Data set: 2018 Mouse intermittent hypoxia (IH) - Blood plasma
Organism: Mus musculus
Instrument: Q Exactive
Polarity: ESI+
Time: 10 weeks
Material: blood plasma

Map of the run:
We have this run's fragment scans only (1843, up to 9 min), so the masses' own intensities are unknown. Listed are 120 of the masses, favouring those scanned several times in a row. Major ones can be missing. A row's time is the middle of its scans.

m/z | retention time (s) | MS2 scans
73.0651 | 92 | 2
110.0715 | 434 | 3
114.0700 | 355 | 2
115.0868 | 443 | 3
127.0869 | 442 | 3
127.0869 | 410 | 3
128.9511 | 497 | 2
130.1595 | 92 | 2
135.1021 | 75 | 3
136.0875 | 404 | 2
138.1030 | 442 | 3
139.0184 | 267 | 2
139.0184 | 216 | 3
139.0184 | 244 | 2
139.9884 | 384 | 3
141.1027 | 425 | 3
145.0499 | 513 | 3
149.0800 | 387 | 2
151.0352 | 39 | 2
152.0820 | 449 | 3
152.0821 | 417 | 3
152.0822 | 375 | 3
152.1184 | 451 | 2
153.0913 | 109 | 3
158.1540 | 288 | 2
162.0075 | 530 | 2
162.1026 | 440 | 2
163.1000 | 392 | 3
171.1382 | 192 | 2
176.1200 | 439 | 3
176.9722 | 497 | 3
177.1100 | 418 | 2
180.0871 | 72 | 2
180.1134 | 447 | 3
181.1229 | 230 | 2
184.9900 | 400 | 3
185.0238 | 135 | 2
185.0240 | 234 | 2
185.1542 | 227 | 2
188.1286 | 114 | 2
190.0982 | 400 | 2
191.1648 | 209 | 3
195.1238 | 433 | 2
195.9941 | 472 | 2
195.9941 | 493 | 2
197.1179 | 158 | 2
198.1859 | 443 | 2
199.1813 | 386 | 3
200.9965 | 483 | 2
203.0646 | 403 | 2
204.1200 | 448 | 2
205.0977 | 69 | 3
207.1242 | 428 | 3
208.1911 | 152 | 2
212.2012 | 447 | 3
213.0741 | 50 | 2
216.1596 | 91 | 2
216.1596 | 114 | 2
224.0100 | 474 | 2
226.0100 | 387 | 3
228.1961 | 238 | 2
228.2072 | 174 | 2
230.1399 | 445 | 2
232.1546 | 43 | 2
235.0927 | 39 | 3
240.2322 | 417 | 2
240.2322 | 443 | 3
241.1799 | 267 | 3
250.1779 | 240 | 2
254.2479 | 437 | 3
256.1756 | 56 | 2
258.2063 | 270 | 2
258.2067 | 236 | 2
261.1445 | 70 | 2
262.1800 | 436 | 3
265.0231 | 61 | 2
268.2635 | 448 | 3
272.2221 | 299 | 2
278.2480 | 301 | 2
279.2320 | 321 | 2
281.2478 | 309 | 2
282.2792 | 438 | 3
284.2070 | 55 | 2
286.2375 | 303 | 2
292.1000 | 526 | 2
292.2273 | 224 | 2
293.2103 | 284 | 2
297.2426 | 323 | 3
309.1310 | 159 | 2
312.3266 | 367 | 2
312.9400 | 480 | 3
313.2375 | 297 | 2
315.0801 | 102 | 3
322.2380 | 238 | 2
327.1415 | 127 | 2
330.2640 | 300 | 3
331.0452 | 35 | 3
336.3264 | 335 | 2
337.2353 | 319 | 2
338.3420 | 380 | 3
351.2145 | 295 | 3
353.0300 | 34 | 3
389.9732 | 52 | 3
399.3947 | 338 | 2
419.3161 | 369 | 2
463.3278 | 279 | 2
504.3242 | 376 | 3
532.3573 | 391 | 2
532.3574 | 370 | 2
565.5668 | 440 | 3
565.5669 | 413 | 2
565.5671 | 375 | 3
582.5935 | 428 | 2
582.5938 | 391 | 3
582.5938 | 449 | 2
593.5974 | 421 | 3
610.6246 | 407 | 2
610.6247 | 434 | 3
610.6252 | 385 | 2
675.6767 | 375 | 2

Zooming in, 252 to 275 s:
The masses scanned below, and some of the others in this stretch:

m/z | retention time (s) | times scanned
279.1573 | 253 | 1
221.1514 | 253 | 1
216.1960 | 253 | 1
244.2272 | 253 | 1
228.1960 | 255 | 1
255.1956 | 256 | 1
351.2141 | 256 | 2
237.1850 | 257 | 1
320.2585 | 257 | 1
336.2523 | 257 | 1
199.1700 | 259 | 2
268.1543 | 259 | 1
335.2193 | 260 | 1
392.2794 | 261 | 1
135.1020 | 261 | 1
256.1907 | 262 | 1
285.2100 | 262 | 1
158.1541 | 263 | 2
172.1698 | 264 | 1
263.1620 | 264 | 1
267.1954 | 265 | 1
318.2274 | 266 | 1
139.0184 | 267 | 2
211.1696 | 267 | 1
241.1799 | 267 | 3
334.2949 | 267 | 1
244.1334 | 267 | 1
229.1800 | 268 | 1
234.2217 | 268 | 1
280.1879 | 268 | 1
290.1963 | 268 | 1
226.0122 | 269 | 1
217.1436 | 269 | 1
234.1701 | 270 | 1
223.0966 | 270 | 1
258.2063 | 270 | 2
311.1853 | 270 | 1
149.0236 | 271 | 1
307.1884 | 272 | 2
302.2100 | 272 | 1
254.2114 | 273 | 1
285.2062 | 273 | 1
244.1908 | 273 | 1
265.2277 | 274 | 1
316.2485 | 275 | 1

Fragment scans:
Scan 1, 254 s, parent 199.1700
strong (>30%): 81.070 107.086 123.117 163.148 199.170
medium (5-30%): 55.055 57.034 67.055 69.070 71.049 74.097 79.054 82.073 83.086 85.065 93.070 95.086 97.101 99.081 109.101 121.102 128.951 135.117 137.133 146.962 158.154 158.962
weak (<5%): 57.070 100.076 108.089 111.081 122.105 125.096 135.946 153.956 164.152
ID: Ion formula C12H23O2+; adduct and structure open. (p = 1.00).
Fragment ions:
  m/z 55.055 C4H7+
  m/z 57.034 C3H5O+
  m/z 67.055 C5H7+
  m/z 69.070 C5H9+
  m/z 71.049 C4H7O+
  m/z 79.054 C6H7+
  m/z 81.070 C6H9+
  m/z 83.086 C6H11+
  m/z 85.065 C5H9O+
  m/z 93.070 C7H9+
  m/z 95.086 C7H11+
  m/z 97.101 C7H13+
  m/z 99.081 C6H11O+
  m/z 107.086 C8H11+
  m/z 109.101 C8H13+
  m/z 121.102 C9H13+
  m/z 123.117 C9H15+
  m/z 135.117 C10H15+
  m/z 137.133 C10H17+
  m/z 163.148 C12H19+
  m/z 199.170 C12H23O2+ precursor

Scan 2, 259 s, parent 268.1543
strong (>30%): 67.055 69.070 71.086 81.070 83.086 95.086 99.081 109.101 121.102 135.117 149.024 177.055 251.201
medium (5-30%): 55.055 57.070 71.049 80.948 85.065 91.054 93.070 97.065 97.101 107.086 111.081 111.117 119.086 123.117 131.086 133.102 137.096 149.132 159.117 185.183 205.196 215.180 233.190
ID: Small ions: 159.117 C12H15+, 149.132 C11H17+, 137.096 C9H13O+, 135.117 C10H15+, 133.102 C10H13+, 131.086 C10H11+, 123.117 C9H15+, 121.102 C9H13+, 119.086 C9H11+, 111.117 C8H15+, 111.081 C7H11O+, 109.101 C8H13+, 107.086 C8H11+, 99.081 C6H11O+, 97.101 C7H13+, 97.065 C6H9O+, 95.086 C7H11+, 93.070 C7H9+, 91.054 C7H7+, 85.065 C5H9O+, 83.086 C6H11+, 81.070 C6H9+, 71.086 C5H11+, 71.049 C4H7O+, 69.070 C5H9+, 67.055 C5H7+, 57.070 C4H9+, 55.055 C4H7+. Formula: undetermined. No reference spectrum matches.

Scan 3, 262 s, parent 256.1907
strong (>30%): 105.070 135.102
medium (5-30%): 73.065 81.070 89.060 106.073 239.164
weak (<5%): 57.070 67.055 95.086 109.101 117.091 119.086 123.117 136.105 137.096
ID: Ion formula C14H26NO3+; adduct and structure open. (p = 1.00). Likely class: Benzene and substituted derivatives.
Fragment ions:
  m/z 73.065 C4H9O+
  m/z 81.070 C6H9+
  m/z 105.070 C8H9+
  m/z 135.102 C6H15O3+
  m/z 239.164 C14H23O3+

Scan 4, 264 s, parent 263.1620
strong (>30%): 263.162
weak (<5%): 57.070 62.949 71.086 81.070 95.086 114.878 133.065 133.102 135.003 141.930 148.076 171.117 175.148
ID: Ion formula C14H24NaO3+; adduct and structure open. Another ion of the same compound would help confirm this. (p = 0.93).
Fragment ions:
  m/z 57.070 C4H9+
  m/z 71.086 C5H11+
  m/z 81.070 C6H9+
  m/z 95.086 C7H11+
  m/z 133.065 C9H9O+
  m/z 133.102 C10H13+
  m/z 171.117 C13H15+
  m/z 175.148 C13H19+
  m/z 263.162 C14H24NaO3+ precursor

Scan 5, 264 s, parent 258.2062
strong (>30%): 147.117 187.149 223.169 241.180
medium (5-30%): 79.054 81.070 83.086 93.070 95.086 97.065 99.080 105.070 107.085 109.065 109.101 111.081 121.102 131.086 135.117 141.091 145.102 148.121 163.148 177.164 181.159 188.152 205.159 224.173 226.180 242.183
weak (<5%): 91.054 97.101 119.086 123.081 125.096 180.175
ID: Ion formula C14H28NO3+; adduct and structure open. (p = 1.00).
Fragment ions:
  m/z 79.054 C6H7+
  m/z 81.070 C6H9+
  m/z 83.086 C6H11+
  m/z 91.054 C7H7+
  m/z 93.070 C7H9+
  m/z 95.086 C7H11+
  m/z 97.065 C6H9O+
  m/z 99.080 C6H11O+
  m/z 105.070 C8H9+
  m/z 107.085 C8H11+
  m/z 109.065 C7H9O+
  m/z 109.101 C8H13+
  m/z 111.081 C7H11O+
  m/z 121.102 C9H13+
  m/z 125.096 C8H13O+
  m/z 131.086 C10H11+
  m/z 135.117 C10H15+
  m/z 141.091 C8H13O2+
  m/z 145.102 C11H13+
  m/z 147.117 C11H15+
  m/z 163.148 C12H19+
  m/z 177.164 C13H21+
  m/z 180.175 C12H22N+
  m/z 181.159 C12H21O+
  m/z 187.149 C14H19+
  m/z 205.159 C14H21O+
  m/z 223.169 C14H23O2+
  m/z 226.180 C13H24NO2+
  m/z 241.180 C14H25O3+

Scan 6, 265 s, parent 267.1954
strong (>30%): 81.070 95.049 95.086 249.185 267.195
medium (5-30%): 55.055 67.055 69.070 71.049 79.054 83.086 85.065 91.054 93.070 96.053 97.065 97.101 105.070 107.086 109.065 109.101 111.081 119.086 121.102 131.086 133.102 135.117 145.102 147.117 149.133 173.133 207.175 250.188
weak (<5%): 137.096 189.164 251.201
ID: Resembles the [M+H-2H2O]+ spectrum of FA 18:2;O3 (m/z 293.2111); the precursor differs by -C2H2. Ion formula C16H27O3+. Treat the relationship as a lead only.
Fragment ions:
  m/z 55.055 C4H7+
  m/z 67.055 C5H7+
  m/z 69.070 C5H9+
  m/z 71.049 C4H7O+
  m/z 79.054 C6H7+
  m/z 81.070 C6H9+
  m/z 83.086 C6H11+
  m/z 91.054 C7H7+
  m/z 93.070 C7H9+
  m/z 95.049 C6H7O+
  m/z 95.086 C7H11+
  m/z 97.065 C6H9O+
  m/z 97.101 C7H13+
  m/z 105.070 C8H9+
  m/z 107.086 C8H11+
  m/z 109.065 C7H9O+
  m/z 109.101 C8H13+
  m/z 111.081 C7H11O+
  m/z 119.086 C9H11+
  m/z 121.102 C9H13+
  m/z 131.086 C10H11+
  m/z 133.102 C10H13+
  m/z 135.117 C10H15+
  m/z 137.096 C9H13O+
  m/z 145.102 C11H13+
  m/z 147.117 C11H15+
  m/z 149.133 C11H17+
  m/z 173.133 C13H17+
  m/z 249.185 C16H25O2+
  m/z 267.195 C16H27O3+ precursor

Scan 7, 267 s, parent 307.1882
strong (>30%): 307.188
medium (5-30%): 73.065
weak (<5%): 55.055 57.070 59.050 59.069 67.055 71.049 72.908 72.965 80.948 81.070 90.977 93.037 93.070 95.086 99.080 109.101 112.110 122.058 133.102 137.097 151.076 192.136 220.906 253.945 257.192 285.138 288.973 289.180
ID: Ion formula C16H28NaO4+; adduct and structure open. Another ion of the same compound would help confirm this. (p = 0.95).
Fragment ions:
  m/z 55.055 C4H7+
  m/z 57.070 C4H9+
  m/z 59.050 C3H7O+
  m/z 67.055 C5H7+
  m/z 71.049 C4H7O+
  m/z 73.065 C4H9O+
  m/z 81.070 C6H9+
  m/z 93.070 C7H9+
  m/z 95.086 C7H11+
  m/z 99.080 C6H11O+
  m/z 109.101 C8H13+
  m/z 133.102 C10H13+
  m/z 137.097 C9H13O+
  m/z 151.076 C9H11O2+
  m/z 307.188 C16H28NaO4+ precursor

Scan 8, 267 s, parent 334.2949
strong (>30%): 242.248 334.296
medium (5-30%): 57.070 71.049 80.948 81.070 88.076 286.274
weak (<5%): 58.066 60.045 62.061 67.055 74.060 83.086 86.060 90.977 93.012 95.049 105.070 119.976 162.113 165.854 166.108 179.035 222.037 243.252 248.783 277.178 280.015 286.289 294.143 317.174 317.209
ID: Likely formula C18H39NO4 ([M+H]+, ion C18H40NO4+). A better scan would help confirm this. (p = 0.85).
Structure candidates for C18H39NO4 [M+H]+, most likely first:
  CCCCCCCCCCCC[N+]([O-])(CCO)CCOCCO (in silico), p=10%
  3-[2,3-dihydroxypropyl(dodecyl)amino]propane-1,2-diol, CCCCCCCCCCCCN(CC(O)CO)CC(O)CO, p=9%
  other, p=81%
Fragment ions:
  m/z 57.070 C4H9+
  m/z 58.066 C3H8N+
  m/z 60.045 C2H6NO+
  m/z 62.061 C2H8NO+
  m/z 67.055 C5H7+
  m/z 71.049 C4H7O+
  m/z 74.060 C3H8NO+
  m/z 81.070 C6H9+
  m/z 83.086 C6H11+
  m/z 86.060 C4H8NO+
  m/z 88.076 C4H10NO+
  m/z 95.049 C6H7O+
  m/z 105.070 C8H9+
  m/z 162.113 C7H16NO3+
  m/z 166.108 C6H16NO4+
  m/z 242.248 C15H32NO+
  m/z 286.274 C17H36NO2+
  m/z 334.296 C18H40NO4+ precursor

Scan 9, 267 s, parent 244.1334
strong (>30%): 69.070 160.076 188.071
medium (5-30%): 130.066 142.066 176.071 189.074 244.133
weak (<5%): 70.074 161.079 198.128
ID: Likely formula C15H17NO2 ([M+H]+, ion C15H18NO2+). (p = 0.99). Likely class: Indoles and derivatives.
Structure candidates for C15H17NO2 [M+H]+, most likely first:
  Monaprenylindole A, CC(C)=CCc1ccc2c(CC(=O)O)c[nH]c2c1, p=10%
  CC(C)=CCOC(=O)Cc1c[nH]c2ccccc12 (in silico), p=6%
  other, p=84%
Fragment ions:
  m/z 69.070 C5H9+
  m/z 130.066 C9H8N+
  m/z 142.066 C10H8N+
  m/z 160.076 C10H10NO+
  m/z 176.071 C10H10NO2+
  m/z 188.071 C11H10NO2+
  m/z 244.133 C15H18NO2+ precursor

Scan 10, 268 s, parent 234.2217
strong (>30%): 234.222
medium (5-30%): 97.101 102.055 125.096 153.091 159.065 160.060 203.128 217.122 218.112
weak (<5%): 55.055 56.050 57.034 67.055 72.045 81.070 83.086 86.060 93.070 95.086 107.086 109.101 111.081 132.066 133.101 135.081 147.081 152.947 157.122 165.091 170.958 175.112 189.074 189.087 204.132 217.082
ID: Small ions: 133.101 C10H13+, 107.086 C8H11+, 97.101 C7H13+, 95.086 C7H11+, 93.070 C7H9+, 83.086 C6H11+, 81.070 C6H9+, 56.050 C3H6N+, 55.055 C4H7+. Formula: undetermined. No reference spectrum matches.

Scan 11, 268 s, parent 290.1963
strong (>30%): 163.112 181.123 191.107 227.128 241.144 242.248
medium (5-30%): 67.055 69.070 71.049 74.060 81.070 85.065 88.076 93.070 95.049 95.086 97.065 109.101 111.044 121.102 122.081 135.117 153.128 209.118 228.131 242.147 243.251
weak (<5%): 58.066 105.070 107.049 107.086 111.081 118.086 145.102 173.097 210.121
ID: Likely formula C14H24O5 ([M+NH4]+, ion C14H28NO5+). (p = 0.94).
Fragment ions:
  m/z 67.055 C5H7+
  m/z 69.070 C5H9+
  m/z 71.049 C4H7O+
  m/z 81.070 C6H9+
  m/z 85.065 C5H9O+
  m/z 93.070 C7H9+
  m/z 95.049 C6H7O+
  m/z 95.086 C7H11+
  m/z 97.065 C6H9O+
  m/z 105.070 C8H9+
  m/z 107.086 C8H11+
  m/z 109.101 C8H13+
  m/z 111.044 C6H7O2+
  m/z 111.081 C7H11O+
  m/z 121.102 C9H13+
  m/z 135.117 C10H15+
  m/z 145.102 C11H13+
  m/z 153.128 C10H17O+
  m/z 163.112 C11H15O+
  m/z 173.097 C12H13O+
  m/z 181.123 C11H17O2+
  m/z 191.107 C12H15O2+
  m/z 209.118 C12H17O3+
  m/z 227.128 C12H19O4+
  m/z 241.144 C13H21O4+

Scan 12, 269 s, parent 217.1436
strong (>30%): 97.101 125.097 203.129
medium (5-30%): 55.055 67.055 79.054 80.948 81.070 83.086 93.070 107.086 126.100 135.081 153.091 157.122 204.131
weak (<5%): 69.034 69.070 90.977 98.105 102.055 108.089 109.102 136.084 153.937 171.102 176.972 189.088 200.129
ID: [M+H]+ of C11H20O4; a weak lead is Dimethyl azelate, COC(=O)CCCCCCCC(=O)OC or something close to it. (p = 0.52). Likely class: Fatty Acyls.
Structure candidates for C11H20O4 [M+H]+, most likely first:
  Dimethyl azelate, COC(=O)CCCCCCCC(=O)OC, p=41%
  10-Methoxy-10-oxodecanoic acid, COC(=O)CCCCCCCCC(=O)O, p=4%
  other, p=55%
Fragment ions:
  m/z 55.055 C4H7+
  m/z 67.055 C5H7+
  m/z 69.034 C4H5O+
  m/z 79.054 C6H7+
  m/z 81.070 C6H9+
  m/z 83.086 C6H11+
  m/z 93.070 C7H9+
  m/z 97.101 C7H13+
  m/z 107.086 C8H11+
  m/z 125.097 C8H13O+
  m/z 135.081 C9H11O+
  m/z 153.091 C9H13O2+
  m/z 157.122 C9H17O2+
  m/z 171.102 C9H15O3+
  m/z 203.129 C10H19O4+

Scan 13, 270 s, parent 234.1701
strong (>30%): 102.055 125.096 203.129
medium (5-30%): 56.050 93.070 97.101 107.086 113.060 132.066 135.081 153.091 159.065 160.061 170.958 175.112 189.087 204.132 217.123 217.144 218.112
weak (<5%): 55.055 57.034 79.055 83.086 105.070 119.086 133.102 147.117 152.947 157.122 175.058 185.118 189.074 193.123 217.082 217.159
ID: Comes out with scan 12, and together they fit one molecule, C11H20O4, as [M+H]+ there and [M+NH4]+ here. So this ion is probably C11H24NO4+.
Fragment ions:
  m/z 83.086 C6H11+
  m/z 93.070 C7H9+
  m/z 97.101 C7H13+
  m/z 107.086 C8H11+
  m/z 113.060 C6H9O2+
  m/z 125.096 C8H13O+
  m/z 135.081 C9H11O+
  m/z 153.091 C9H13O2+
  m/z 203.129 C10H19O4+
  m/z 217.144 C11H21O4+

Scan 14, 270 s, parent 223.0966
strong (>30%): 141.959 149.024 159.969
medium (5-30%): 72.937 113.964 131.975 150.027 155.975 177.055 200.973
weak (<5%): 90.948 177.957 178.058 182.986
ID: Best structure, with high confidence: Diethyl phthalate, CCOC(=O)c1ccccc1C(=O)OCC (C12H14O4, [M+H]+). (p = 0.94). Likely class: Benzene and substituted derivatives.
Structure candidates for C12H14O4 [M+H]+, most likely first:
  Diethyl phthalate, CCOC(=O)c1ccccc1C(=O)OCC, p=94%
  other, p=6%
Fragment ions:
  m/z 149.024 C8H5O3+
  m/z 177.055 C10H9O3+

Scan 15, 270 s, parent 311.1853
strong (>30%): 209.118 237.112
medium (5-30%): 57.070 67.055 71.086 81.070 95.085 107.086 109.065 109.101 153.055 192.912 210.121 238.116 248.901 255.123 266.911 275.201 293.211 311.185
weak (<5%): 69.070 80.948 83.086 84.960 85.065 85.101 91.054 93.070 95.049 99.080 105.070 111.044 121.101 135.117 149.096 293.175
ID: Likely formula C17H26O5 ([M+H]+, ion C17H27O5+). A better scan would help confirm this. (p = 0.82).
Fragment ions:
  m/z 57.070 C4H9+
  m/z 67.055 C5H7+
  m/z 69.070 C5H9+
  m/z 71.086 C5H11+
  m/z 81.070 C6H9+
  m/z 83.086 C6H11+
  m/z 85.065 C5H9O+
  m/z 85.101 C6H13+
  m/z 95.049 C6H7O+
  m/z 95.085 C7H11+
  m/z 107.086 C8H11+
  m/z 109.065 C7H9O+
  m/z 109.101 C8H13+
  m/z 111.044 C6H7O2+
  m/z 121.101 C9H13+
  m/z 135.117 C10H15+
  m/z 153.055 C8H9O3+
  m/z 209.118 C12H17O3+
  m/z 237.112 C13H17O4+
  m/z 255.123 C13H19O5+
  m/z 293.175 C17H25O4+
  m/z 311.185 C17H27O5+ precursor

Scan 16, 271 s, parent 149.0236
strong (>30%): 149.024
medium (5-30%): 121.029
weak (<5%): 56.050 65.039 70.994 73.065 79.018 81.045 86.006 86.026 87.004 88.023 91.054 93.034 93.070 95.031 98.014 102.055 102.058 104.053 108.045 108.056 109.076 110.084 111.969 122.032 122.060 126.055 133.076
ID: Ion formula C8H5O3+; adduct and structure open. Possibly formed in the source. (p = 0.99).
Fragment ions:
  m/z 65.039 C5H5+
  m/z 79.018 C5H3O+
  m/z 93.034 C6H5O+
  m/z 121.029 C7H5O2+
  m/z 149.024 C8H5O3+ precursor

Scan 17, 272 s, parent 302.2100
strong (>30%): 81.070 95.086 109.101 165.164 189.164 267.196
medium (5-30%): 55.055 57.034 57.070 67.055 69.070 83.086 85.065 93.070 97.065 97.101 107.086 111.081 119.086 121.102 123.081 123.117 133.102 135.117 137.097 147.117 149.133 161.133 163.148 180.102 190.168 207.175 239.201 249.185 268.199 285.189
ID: Small ions: 165.164 C12H21+, 163.148 C12H19+, 161.133 C12H17+, 149.133 C11H17+, 147.117 C11H15+, 137.097 C9H13O+, 135.117 C10H15+, 133.102 C10H13+, 123.117 C9H15+, 123.081 C8H11O+, 121.102 C9H13+, 119.086 C9H11+, 111.081 C7H11O+, 109.101 C8H13+, 107.086 C8H11+, 97.101 C7H13+, 97.065 C6H9O+, 95.086 C7H11+, 93.070 C7H9+, 85.065 C5H9O+, 83.086 C6H11+, 81.070 C6H9+, 69.070 C5H9+, 67.055 C5H7+, 57.070 C4H9+, 57.034 C3H5O+, 55.055 C4H7+. Formula: undetermined. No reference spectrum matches.

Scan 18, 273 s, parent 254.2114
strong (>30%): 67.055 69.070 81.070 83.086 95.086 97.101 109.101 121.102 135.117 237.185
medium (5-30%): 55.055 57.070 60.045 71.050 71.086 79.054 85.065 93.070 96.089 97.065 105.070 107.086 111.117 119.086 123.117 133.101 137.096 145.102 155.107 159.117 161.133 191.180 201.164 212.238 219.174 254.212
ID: Ion formula C15H28NO2+; adduct and structure open. (p = 1.00).
Fragment ions:
  m/z 55.055 C4H7+
  m/z 57.070 C4H9+
  m/z 67.055 C5H7+
  m/z 69.070 C5H9+
  m/z 71.050 C4H7O+
  m/z 71.086 C5H11+
  m/z 79.054 C6H7+
  m/z 81.070 C6H9+
  m/z 83.086 C6H11+
  m/z 85.065 C5H9O+
  m/z 93.070 C7H9+
  m/z 95.086 C7H11+
  m/z 97.065 C6H9O+
  m/z 97.101 C7H13+
  m/z 105.070 C8H9+
  m/z 107.086 C8H11+
  m/z 109.101 C8H13+
  m/z 111.117 C8H15+
  m/z 119.086 C9H11+
  m/z 121.102 C9H13+
  m/z 123.117 C9H15+
  m/z 133.101 C10H13+
  m/z 135.117 C10H15+
  m/z 137.096 C9H13O+
  m/z 155.107 C9H15O2+
  m/z 159.117 C12H15+
  m/z 161.133 C12H17+
  m/z 191.180 C14H23+
  m/z 201.164 C15H21+
  m/z 219.174 C15H23O+
  m/z 237.185 C15H25O2+
  m/z 254.212 C15H28NO2+ precursor

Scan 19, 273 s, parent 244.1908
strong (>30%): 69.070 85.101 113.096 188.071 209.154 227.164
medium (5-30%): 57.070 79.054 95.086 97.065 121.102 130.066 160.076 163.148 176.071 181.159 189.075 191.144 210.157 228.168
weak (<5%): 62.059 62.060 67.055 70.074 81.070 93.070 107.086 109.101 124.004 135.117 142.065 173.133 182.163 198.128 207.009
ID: Likely formula C13H22O3 ([M+NH4]+, ion C13H26NO3+). (p = 0.98).
Fragment ions:
  m/z 57.070 C4H9+
  m/z 69.070 C5H9+
  m/z 79.054 C6H7+
  m/z 85.101 C6H13+
  m/z 93.070 C7H9+
  m/z 95.086 C7H11+
  m/z 97.065 C6H9O+
  m/z 107.086 C8H11+
  m/z 113.096 C7H13O+
  m/z 121.102 C9H13+
  m/z 163.148 C12H19+
  m/z 181.159 C12H21O+
  m/z 191.144 C13H19O+
  m/z 209.154 C13H21O2+
  m/z 227.164 C13H23O3+

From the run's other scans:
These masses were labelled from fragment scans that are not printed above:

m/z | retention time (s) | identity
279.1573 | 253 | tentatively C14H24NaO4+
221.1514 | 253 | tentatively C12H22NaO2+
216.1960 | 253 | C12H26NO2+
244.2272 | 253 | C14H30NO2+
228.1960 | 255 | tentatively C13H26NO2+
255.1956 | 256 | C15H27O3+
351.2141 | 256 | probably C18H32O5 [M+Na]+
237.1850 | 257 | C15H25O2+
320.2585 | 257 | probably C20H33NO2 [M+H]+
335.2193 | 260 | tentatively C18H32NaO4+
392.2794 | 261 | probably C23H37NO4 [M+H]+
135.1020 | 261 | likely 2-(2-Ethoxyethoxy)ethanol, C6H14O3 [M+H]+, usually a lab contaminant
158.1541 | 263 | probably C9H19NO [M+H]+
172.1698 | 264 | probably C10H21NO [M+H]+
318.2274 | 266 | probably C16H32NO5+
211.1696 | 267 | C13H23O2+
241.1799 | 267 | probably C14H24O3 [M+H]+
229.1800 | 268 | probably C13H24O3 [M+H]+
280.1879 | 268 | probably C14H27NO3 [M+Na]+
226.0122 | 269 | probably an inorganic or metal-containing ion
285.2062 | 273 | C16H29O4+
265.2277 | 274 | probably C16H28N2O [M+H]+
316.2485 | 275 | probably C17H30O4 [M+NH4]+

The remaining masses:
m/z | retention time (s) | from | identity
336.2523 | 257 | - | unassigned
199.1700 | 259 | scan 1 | C12H23O2+
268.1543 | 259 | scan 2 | unassigned
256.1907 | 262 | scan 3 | C14H26NO3+
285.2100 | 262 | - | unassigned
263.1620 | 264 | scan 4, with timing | probably [M+Na]+ of the molecule that gives 241.1799 (C14H24O3)
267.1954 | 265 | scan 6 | C16H27O3+
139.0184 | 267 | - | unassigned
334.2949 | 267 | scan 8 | probably C18H39NO4 [M+H]+
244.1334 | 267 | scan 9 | probably C15H17NO2 [M+H]+
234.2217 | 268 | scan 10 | unassigned
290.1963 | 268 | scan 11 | probably C14H24O5 [M+NH4]+
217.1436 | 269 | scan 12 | tentatively Dimethyl azelate or an isomer, C11H20O4 [M+H]+
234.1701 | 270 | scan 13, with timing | probably [M+NH4]+ of the molecule that gives 217.1436 (tentatively Dimethyl azelate or an isomer)
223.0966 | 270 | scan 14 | Diethyl phthalate, C12H14O4 [M+H]+, usually a lab contaminant
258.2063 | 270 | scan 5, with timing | probably [M+NH4]+ of the molecule that gives 241.1799 (C14H24O3)
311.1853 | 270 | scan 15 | probably C17H26O5 [M+H]+
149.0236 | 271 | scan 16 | C8H5O3+
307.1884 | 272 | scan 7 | probably C16H28NaO4+
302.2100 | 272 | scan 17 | unassigned
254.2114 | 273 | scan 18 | C15H28NO2+
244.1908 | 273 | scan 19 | probably C13H22O3 [M+NH4]+

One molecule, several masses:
- At 267 s, 3 masses probably come from one molecule, C14H24O3: 241.1799 [M+H]+, 263.1620 [M+Na]+ and 258.2063 [M+NH4]+.
- At 269 s, 2 masses probably come from one molecule, tentatively Dimethyl azelate or an isomer (C11H20O4): 217.1436 [M+H]+ and 234.1701 [M+NH4]+.